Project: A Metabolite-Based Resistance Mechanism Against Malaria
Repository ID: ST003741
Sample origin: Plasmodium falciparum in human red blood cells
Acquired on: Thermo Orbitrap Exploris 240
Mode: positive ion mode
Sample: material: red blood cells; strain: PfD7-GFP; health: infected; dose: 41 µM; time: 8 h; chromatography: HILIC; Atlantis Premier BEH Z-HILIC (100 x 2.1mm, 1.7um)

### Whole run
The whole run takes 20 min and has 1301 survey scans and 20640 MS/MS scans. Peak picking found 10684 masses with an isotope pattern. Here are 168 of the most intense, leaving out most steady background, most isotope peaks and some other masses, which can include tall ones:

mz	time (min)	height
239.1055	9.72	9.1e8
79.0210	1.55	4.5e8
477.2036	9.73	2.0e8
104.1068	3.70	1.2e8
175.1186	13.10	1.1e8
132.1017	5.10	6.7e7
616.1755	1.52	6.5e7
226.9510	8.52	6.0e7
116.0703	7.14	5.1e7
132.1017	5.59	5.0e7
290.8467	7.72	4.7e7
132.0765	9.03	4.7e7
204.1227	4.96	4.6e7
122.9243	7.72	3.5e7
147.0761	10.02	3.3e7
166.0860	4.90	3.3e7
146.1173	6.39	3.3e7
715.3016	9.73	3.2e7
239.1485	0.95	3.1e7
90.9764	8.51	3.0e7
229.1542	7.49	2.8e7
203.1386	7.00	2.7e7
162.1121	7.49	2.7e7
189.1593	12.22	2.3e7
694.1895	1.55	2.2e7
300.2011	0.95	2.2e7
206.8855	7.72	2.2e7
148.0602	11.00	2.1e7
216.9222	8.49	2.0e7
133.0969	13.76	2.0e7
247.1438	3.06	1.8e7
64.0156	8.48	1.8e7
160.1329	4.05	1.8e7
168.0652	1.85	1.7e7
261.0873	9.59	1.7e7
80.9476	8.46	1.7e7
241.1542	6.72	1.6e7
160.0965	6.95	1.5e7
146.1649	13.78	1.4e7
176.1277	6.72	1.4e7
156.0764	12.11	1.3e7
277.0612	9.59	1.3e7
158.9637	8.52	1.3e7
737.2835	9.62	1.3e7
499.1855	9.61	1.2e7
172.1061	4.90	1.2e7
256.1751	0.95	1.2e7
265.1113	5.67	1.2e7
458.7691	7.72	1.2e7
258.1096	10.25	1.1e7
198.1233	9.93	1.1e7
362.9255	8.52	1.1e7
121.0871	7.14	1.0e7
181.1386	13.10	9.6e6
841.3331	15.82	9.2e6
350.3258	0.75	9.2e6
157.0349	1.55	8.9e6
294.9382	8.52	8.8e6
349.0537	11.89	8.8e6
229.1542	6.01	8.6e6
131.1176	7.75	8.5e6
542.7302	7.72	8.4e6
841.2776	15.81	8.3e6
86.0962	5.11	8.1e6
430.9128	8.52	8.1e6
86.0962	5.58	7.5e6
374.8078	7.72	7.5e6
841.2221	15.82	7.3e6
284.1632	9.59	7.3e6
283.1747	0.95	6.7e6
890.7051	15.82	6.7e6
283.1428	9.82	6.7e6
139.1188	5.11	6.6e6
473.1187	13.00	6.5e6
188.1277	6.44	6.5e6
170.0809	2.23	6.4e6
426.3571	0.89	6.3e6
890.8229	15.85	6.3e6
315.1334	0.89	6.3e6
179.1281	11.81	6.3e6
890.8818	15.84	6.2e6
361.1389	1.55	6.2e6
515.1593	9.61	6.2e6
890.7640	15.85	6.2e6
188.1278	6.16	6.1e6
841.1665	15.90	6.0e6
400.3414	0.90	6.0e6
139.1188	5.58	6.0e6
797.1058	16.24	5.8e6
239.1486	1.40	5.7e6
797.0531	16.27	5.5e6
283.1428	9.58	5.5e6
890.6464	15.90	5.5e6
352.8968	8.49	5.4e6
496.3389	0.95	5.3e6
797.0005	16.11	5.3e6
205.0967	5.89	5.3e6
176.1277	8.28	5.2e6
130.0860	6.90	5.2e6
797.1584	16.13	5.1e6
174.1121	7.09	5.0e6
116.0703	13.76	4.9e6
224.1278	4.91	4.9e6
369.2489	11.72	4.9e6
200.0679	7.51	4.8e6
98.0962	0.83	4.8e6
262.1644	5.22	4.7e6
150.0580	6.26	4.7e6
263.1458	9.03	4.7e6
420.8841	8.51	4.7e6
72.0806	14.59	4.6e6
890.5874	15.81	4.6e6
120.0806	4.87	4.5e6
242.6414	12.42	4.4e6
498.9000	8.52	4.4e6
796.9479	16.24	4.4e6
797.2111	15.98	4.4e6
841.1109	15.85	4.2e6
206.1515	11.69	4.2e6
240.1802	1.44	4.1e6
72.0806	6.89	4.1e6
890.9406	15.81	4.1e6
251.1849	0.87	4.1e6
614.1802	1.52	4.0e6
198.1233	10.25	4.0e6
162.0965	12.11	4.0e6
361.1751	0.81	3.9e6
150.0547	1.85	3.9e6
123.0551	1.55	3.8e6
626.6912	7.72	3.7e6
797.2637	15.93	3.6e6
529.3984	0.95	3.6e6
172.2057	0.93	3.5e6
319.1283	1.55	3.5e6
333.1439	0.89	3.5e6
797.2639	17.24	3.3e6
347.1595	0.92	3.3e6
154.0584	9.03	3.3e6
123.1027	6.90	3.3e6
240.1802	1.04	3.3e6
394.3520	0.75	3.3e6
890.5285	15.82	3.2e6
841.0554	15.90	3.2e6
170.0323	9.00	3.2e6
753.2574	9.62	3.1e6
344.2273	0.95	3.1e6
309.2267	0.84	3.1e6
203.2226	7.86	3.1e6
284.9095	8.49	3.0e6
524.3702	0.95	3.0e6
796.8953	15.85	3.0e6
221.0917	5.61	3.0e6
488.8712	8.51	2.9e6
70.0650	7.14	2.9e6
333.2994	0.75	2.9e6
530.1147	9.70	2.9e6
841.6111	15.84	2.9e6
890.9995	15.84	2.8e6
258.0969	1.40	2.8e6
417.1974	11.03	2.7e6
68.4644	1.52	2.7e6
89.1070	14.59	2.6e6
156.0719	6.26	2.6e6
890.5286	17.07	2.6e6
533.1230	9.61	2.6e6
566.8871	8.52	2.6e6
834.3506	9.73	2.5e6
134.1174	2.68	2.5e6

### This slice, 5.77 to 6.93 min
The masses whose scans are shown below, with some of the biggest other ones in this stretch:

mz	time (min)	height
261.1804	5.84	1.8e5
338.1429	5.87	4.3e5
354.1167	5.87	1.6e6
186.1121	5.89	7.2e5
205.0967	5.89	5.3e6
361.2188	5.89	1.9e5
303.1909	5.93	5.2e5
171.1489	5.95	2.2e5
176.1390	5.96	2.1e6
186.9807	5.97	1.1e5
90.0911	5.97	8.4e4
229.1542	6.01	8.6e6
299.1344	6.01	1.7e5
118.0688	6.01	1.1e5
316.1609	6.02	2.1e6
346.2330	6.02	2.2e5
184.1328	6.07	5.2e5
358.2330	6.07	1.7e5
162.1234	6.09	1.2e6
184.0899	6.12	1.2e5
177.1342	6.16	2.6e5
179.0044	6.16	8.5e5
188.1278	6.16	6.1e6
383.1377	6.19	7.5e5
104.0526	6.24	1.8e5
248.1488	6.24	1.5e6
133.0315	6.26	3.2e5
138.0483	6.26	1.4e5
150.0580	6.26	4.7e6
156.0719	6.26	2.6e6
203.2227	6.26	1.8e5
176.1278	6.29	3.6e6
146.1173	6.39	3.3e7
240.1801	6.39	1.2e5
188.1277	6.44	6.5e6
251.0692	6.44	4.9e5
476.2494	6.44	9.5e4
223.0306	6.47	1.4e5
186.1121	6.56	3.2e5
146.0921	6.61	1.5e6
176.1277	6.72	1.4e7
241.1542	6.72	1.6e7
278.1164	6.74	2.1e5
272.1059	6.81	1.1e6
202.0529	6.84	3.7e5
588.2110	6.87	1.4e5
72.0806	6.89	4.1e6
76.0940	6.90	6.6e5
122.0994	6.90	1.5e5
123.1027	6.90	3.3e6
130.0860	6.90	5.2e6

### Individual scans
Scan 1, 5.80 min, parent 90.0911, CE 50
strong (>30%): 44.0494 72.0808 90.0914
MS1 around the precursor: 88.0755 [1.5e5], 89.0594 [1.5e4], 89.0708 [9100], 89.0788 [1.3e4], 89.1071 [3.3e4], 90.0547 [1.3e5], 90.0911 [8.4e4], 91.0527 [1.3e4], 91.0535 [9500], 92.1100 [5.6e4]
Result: Likely formula C4H11NO ([M+H]+, ion C4H12NO+). Likely class: Organonitrogen compounds.
Peak formulas, by exact mass: 44.0494: C2H6N+ loss of C2H6O; 72.0808: C4H10N+ loss of H2O; 90.0914: precursor
Structure candidates for C4H11NO [M+H]+, most likely first: 2-(ethylamino)ethanol, CCNCCO 0.27; Dimethylethanolamine, CN(C)CCO 0.25; 3-(methylamino)propan-1-ol, CNCCCO 0.05; something else 0.43

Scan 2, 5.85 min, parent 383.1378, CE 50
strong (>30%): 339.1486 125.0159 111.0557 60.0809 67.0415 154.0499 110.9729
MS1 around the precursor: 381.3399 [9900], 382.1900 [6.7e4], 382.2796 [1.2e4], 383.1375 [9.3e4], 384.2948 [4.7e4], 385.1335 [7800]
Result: The ion is C16H23N4O5S+. Likely class: Lactams.
Peak formulas, by exact mass: 60.0809: C3H10N+; 111.0557: C5H7N2O+; 125.0159: C5H5N2S+; 154.0499: C7H8NO3+; 339.1486: C15H23N4O3S+ loss of CO2

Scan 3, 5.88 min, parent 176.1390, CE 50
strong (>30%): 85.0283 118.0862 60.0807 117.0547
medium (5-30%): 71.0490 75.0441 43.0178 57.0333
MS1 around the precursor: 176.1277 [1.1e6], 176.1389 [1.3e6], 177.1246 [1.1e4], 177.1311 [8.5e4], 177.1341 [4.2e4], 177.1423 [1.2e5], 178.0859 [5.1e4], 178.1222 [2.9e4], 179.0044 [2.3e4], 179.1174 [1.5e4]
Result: Ion formula probably C7H18N3O2+.
Peak formulas, by exact mass: 43.0178: C2H3O+ loss of C5H15N3O; 57.0333: C3H5O+ loss of C4H13N3O; 60.0807: C3H10N+ loss of C4H8N2O2; 71.0490: C4H7O+ loss of C3H11N3O; 75.0441: C3H7O2+ loss of C4H11N3; 85.0283: C4H5O2+; 118.0862: C5H12NO2+ loss of C2H6N2
Structure candidates for C7H18N3O2 [M]+, most likely first: C[N+](C)(C)CC(O)CC(=O)NN (in silico) 0.14; something else 0.86

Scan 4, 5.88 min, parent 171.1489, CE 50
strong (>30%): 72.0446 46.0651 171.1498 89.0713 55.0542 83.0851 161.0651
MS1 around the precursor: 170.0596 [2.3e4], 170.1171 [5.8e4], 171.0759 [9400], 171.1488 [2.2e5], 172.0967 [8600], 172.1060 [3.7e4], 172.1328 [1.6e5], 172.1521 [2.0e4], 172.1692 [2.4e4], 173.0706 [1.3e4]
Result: [M+H]+ of C9H18N2O: 3-Cyclohexyl-1,1-dimethylurea, CN(C)C(=O)NC1CCCCC1. Likely class: Organic carbonic acids and derivatives.
Peak formulas, by exact mass: 46.0651: C2H8N+ loss of C7H11NO; 55.0542: C4H7+ loss of C5H12N2O; 72.0446: C3H6NO+ loss of C6H13N; 83.0851: C6H11+ loss of C3H8N2O; 89.0713: C3H9N2O+ loss of C6H10; 171.1498: precursor
Structure candidates for C9H18N2O [M+H]+, most likely first: 3-Cyclohexyl-1,1-dimethylurea, CN(C)C(=O)NC1CCCCC1 0.92; something else 0.08

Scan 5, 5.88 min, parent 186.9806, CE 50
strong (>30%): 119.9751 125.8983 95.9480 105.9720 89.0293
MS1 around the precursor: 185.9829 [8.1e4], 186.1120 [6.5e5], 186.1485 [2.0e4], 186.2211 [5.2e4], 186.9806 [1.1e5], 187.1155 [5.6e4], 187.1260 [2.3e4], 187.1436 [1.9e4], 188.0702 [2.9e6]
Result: Reads as inorganic or metal-containing ion.

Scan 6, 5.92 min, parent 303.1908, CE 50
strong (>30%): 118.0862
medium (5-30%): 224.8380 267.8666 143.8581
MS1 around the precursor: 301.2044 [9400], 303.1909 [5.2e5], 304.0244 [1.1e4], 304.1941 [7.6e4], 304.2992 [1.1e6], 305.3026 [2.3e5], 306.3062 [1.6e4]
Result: The ion is C14H27N2O5+.
Peak formulas, by exact mass: 118.0862: C5H12NO2+ loss of C9H15NO3

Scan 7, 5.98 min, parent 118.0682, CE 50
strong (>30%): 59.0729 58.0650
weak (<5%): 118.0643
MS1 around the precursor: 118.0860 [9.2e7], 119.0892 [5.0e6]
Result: Ion formula probably C5H12NS+. The spectrum may be mixed.
Peak formulas, by exact mass: 58.0650: C3H8N+ loss of C2H4S

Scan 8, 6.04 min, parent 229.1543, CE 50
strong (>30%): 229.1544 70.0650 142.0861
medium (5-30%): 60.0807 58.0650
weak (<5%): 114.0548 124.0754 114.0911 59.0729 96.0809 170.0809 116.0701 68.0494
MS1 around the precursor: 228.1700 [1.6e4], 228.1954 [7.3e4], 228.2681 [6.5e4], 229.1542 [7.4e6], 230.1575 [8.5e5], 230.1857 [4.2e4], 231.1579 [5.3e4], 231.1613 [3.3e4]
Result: The ion is C11H21N2O3+. Likely class: Carboxylic acids and derivatives.
Peak formulas, by exact mass: 58.0650: C3H8N+ loss of C8H13NO3; 60.0807: C3H10N+ loss of C8H11NO3; 70.0650: C4H8N+ loss of C7H13NO3; 114.0548: C5H8NO2+ loss of C6H13NO; 114.0911: C6H12NO+ loss of C5H9NO2; 124.0754: C7H10NO+ loss of C4H11NO2; 142.0861: C7H12NO2+ loss of C4H9NO; 229.1544: precursor

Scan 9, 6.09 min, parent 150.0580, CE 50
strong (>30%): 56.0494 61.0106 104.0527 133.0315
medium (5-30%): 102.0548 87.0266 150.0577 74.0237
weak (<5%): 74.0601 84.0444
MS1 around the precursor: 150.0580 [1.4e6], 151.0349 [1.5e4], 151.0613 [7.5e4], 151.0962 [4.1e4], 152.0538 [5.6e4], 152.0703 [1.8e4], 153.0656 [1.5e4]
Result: Level 2: Methionine | C5H11NO2S | [M+H]+ | CSCCC(N)C(=O)O. Belongs to Organic acids and derivatives > Carboxylic acids and derivatives.
Peak formulas, by exact mass: 56.0494: C3H6N+ loss of C2H6O2S; 61.0106: C2H5S+ loss of C3H7NO2; 74.0237: C2H4NO2+ loss of C3H8S; 74.0601: C3H8NO+ loss of C2H4OS; 84.0444: C4H6NO+; 87.0266: C4H7S+ loss of CH5NO2; 102.0548: C4H8NO2+ loss of CH4S; 104.0527: C4H10NS+ loss of CH2O2; 133.0315: C5H9O2S+ loss of NH3; 150.0577: precursor

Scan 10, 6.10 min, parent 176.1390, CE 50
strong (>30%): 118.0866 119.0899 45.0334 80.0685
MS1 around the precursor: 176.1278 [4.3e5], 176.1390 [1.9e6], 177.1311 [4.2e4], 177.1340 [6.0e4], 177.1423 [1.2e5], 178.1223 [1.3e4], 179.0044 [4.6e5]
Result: The ion is C7H18N3O2+.
Peak formulas, by exact mass: 45.0334: C2H5O+ loss of C5H13N3O; 118.0866: C5H12NO2+ loss of C2H6N2
Structure candidates for C7H17N3O2 [M+H]+, most likely first: 3-[bis(2-hydroxyethyl)amino]propanimidamide, N=C(N)CCN(CCO)CCO 0.23; something else 0.77

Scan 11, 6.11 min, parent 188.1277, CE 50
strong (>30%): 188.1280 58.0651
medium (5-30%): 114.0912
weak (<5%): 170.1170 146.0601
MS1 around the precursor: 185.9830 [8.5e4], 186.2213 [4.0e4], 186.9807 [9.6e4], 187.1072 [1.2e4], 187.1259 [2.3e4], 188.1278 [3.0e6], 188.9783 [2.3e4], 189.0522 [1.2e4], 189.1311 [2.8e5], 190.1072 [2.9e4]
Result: The ion is C9H18NO3+.
Peak formulas, by exact mass: 58.0651: C3H8N+ loss of C6H10O3; 114.0912: C6H12NO+ loss of C3H6O2; 188.1280: precursor

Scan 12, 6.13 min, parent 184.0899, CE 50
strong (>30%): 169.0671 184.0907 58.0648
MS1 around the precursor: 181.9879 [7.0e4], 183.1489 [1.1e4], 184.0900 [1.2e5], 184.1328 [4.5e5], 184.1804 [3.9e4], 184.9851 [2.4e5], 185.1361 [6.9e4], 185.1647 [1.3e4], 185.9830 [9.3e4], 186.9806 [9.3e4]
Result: Likely formula C8H13N3S ([M+H]+, ion C8H14N3S+).
Peak formulas, by exact mass: 58.0648: C3H8N+ loss of C5H6N2S; 169.0671: C7H11N3S+•; 184.0907: precursor

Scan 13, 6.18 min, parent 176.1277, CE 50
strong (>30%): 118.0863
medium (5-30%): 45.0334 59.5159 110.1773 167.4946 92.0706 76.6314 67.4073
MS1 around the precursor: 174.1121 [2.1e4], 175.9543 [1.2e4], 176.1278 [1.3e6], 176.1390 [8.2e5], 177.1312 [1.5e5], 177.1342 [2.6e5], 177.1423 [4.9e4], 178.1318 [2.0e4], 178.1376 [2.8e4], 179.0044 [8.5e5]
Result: Likely formula C8H17NO3 ([M+H]+, ion C8H18NO3+).
Peak formulas, by exact mass: 45.0334: C2H5O+ loss of C6H13NO2; 92.0706: C3H10NO2+ loss of C5H8O; 118.0863: C5H12NO2+ loss of C3H6O

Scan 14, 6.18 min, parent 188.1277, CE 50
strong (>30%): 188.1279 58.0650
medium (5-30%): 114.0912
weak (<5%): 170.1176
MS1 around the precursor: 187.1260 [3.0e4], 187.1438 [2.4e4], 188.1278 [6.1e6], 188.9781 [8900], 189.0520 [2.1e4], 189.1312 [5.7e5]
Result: The ion is C9H18NO3+.
Peak formulas, by exact mass: 58.0650: C3H8N+ loss of C6H10O3; 114.0912: C6H12NO+ loss of C3H6O2; 170.1176: C9H16NO2+ loss of H2O; 188.1279: precursor

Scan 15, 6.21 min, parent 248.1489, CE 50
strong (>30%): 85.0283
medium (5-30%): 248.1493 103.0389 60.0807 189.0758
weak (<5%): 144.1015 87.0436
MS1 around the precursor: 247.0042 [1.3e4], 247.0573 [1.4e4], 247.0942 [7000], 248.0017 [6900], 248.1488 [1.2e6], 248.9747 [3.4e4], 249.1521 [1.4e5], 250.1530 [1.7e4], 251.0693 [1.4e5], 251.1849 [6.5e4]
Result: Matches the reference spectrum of CAR 4:0;O: C11H21NO5, ion [M+H]+. Compound class: acylcarnitine.
Peak formulas, by exact mass: 60.0807: C3H10N+ loss of C8H12O5; 85.0283: C4H5O2+ loss of C7H17NO3; 103.0389: C4H7O3+ loss of C7H15NO2; 144.1015: C7H14NO2+ loss of C4H8O3; 189.0758: C8H13O5+ loss of C3H9N; 248.1493: precursor

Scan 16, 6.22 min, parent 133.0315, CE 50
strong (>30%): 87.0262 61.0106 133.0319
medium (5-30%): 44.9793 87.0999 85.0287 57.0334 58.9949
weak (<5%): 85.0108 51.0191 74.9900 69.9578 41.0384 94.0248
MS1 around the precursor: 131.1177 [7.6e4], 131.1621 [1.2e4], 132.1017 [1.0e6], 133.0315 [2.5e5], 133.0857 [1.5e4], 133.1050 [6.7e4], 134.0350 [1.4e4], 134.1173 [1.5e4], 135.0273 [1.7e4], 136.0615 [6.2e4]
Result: Appears at about the same time as scan 9, and together they fit one molecule, C5H11NO2S, as [M+H]+ there and [M+H-NH3]+ here. That would make the ion C5H9O2S+.
Peak formulas, by exact mass: 44.9793: CHS+ loss of C4H8O2; 57.0334: C3H5O+ loss of C2H4OS; 58.9949: C2H3S+ loss of C3H6O2; 61.0106: C2H5S+ loss of C3H4O2; 74.9900: C2H3OS+ loss of C3H6O; 85.0108: C4H5S+ loss of CH4O2; 85.0287: C4H5O2+ loss of CH4S; 87.0262: C4H7S+ loss of CH2O2; 133.0319: precursor

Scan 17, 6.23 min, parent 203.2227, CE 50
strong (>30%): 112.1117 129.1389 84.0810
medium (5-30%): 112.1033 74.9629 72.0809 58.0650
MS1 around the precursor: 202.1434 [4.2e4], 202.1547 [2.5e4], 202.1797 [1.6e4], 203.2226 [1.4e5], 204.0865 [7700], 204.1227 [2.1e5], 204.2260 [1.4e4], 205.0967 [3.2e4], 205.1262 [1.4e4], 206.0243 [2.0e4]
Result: [M+H]+ of Spermine (C10H26N4); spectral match. NCCCNCCCCNCCCN. Class: Organic nitrogen compounds / Organonitrogen compounds.
Peak formulas, by exact mass: 58.0650: C3H8N+ loss of C7H19N3; 72.0809: C4H10N+ loss of C6H17N3; 84.0810: C5H10N+; 129.1389: C7H17N2+ loss of C3H10N2

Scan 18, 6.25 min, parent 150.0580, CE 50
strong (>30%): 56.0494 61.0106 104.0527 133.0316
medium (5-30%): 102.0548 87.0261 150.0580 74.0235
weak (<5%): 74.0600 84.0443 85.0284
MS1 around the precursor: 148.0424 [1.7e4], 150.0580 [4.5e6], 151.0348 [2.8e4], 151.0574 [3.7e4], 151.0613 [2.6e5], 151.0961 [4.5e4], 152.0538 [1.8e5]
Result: Level 2: Methionine | C5H11NO2S | [M+H]+ | CSCCC(N)C(=O)O. (Organic acids and derivatives > Carboxylic acids and derivatives).
Peak formulas, by exact mass: 56.0494: C3H6N+ loss of C2H6O2S; 61.0106: C2H5S+ loss of C3H7NO2; 74.0235: C2H4NO2+ loss of C3H8S; 74.0600: C3H8NO+ loss of C2H4OS; 84.0443: C4H6NO+; 85.0284: C4H5O2+; 87.0261: C4H7S+ loss of CH5NO2; 102.0548: C4H8NO2+ loss of CH4S; 104.0527: C4H10NS+ loss of CH2O2; 133.0316: C5H9O2S+ loss of NH3; 150.0580: precursor

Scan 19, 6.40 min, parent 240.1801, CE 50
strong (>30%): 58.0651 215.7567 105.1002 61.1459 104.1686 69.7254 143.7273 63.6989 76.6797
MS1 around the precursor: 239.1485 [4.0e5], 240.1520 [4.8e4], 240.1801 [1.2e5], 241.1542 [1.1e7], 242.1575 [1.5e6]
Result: Ion formula probably C10H26NO5+. Some main peaks are unassigned, so the spectrum may be mixed.

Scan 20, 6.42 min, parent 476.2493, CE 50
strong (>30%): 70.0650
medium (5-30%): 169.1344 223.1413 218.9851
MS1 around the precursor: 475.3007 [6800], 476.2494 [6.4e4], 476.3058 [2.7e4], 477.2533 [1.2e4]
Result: The ion is C23H34N5O6+. Likely class: Polypeptides. A better scan would help confirm this.
Peak formulas, by exact mass: 70.0650: C4H8N+; 169.1344: C9H17N2O+

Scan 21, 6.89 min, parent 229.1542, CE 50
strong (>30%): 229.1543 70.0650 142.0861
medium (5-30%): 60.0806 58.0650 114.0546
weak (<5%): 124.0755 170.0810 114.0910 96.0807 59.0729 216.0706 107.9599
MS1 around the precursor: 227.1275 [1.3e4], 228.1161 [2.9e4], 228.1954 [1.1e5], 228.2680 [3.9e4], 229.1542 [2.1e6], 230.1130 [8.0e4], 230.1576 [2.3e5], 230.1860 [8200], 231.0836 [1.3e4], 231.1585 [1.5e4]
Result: [M]+ of C11H21N2O3, probably Tmap, CC(C(=O)N1CCCC1C(=O)[O-])[N+](C)(C)C. Likely class: Carboxylic acids and derivatives.
Peak formulas, by exact mass: 58.0650: C3H8N+ loss of C8H13NO3; 60.0806: C3H10N+ protonated trimethylamine; 70.0650: C4H8N+ pyrrolinium (proline/pyrrolidine immonium); 96.0807: C6H10N+ loss of C5H11NO3; 114.0546: C5H8NO2+ loss of C6H13NO; 114.0910: C6H12NO+ loss of C5H9NO2; 124.0755: C7H10NO+ loss of C4H11NO2; 142.0861: C7H12NO2+ loss of C4H9NO; 170.0810: C8H12NO3+ loss of C3H9N; 229.1543: precursor
Structure candidates for C11H20N2O3 [M]+, most likely first: Tmap, CC(C(=O)N1CCCC1C(=O)[O-])[N+](C)(C)C 0.70; something else 0.30

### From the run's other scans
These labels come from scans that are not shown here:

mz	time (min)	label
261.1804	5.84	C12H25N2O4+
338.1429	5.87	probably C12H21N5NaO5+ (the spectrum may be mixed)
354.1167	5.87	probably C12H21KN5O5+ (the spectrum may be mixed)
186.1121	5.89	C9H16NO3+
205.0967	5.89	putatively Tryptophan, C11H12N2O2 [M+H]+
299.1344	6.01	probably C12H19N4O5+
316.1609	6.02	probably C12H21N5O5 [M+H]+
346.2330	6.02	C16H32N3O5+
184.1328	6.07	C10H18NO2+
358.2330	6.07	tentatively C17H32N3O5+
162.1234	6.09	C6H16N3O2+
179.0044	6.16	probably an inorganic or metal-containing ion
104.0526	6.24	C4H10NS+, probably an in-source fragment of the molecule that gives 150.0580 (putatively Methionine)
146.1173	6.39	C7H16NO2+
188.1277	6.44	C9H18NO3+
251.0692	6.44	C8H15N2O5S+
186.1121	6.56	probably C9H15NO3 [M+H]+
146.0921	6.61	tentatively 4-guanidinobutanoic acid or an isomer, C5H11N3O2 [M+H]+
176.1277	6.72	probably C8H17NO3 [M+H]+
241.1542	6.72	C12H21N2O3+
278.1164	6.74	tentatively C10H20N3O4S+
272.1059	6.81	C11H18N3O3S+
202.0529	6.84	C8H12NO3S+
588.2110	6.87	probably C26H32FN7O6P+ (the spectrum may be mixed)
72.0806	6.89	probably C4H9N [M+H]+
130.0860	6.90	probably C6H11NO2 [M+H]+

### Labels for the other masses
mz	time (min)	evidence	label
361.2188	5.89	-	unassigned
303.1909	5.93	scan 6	C14H27N2O5+
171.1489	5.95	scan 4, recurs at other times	3-Cyclohexyl-1,1-dimethylurea, C9H18N2O [M+H]+ (perhaps background, or a peak's tail)
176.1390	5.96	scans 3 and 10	tentatively C7H18N3O2+
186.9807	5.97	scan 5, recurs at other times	probably an inorganic or metal-containing ion (perhaps background, or a peak's tail)
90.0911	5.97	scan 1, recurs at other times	probably C4H11NO [M+H]+ (perhaps background, or a peak's tail)
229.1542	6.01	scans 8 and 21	likely Tmap, C11H21N2O3 [M]+
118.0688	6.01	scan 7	tentatively C5H12NS+ (the spectrum may be mixed)
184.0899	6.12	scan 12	probably C8H13N3S [M+H]+
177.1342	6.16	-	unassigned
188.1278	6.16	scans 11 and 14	C9H18NO3+
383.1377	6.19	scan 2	C16H23N4O5S+
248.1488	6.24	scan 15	putatively CAR 4:0;O, C11H21NO5 [M+H]+
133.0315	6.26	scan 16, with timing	probably [M+H-NH3]+ of the molecule that gives 150.0580 (putatively Methionine)
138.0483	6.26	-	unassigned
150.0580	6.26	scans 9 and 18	putatively Methionine, C5H11NO2S [M+H]+
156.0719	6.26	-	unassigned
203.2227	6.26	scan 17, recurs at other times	putatively Spermine, C10H26N4 [M+H]+ (perhaps background, or a peak's tail)
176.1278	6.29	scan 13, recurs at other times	probably C8H17NO3 [M+H]+ (perhaps background, or a peak's tail)
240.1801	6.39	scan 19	tentatively C10H26NO5+ (the spectrum may be mixed)
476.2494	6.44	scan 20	probably C23H34N5O6+
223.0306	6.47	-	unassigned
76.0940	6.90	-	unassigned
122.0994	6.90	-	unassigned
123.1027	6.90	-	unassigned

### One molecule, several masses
- At 6.26 min, 3 masses probably come from one molecule, putatively Methionine (C5H11NO2S): 150.0580 [M+H]+, 133.0315 [M+H-NH3]+ and 104.0526 fragment.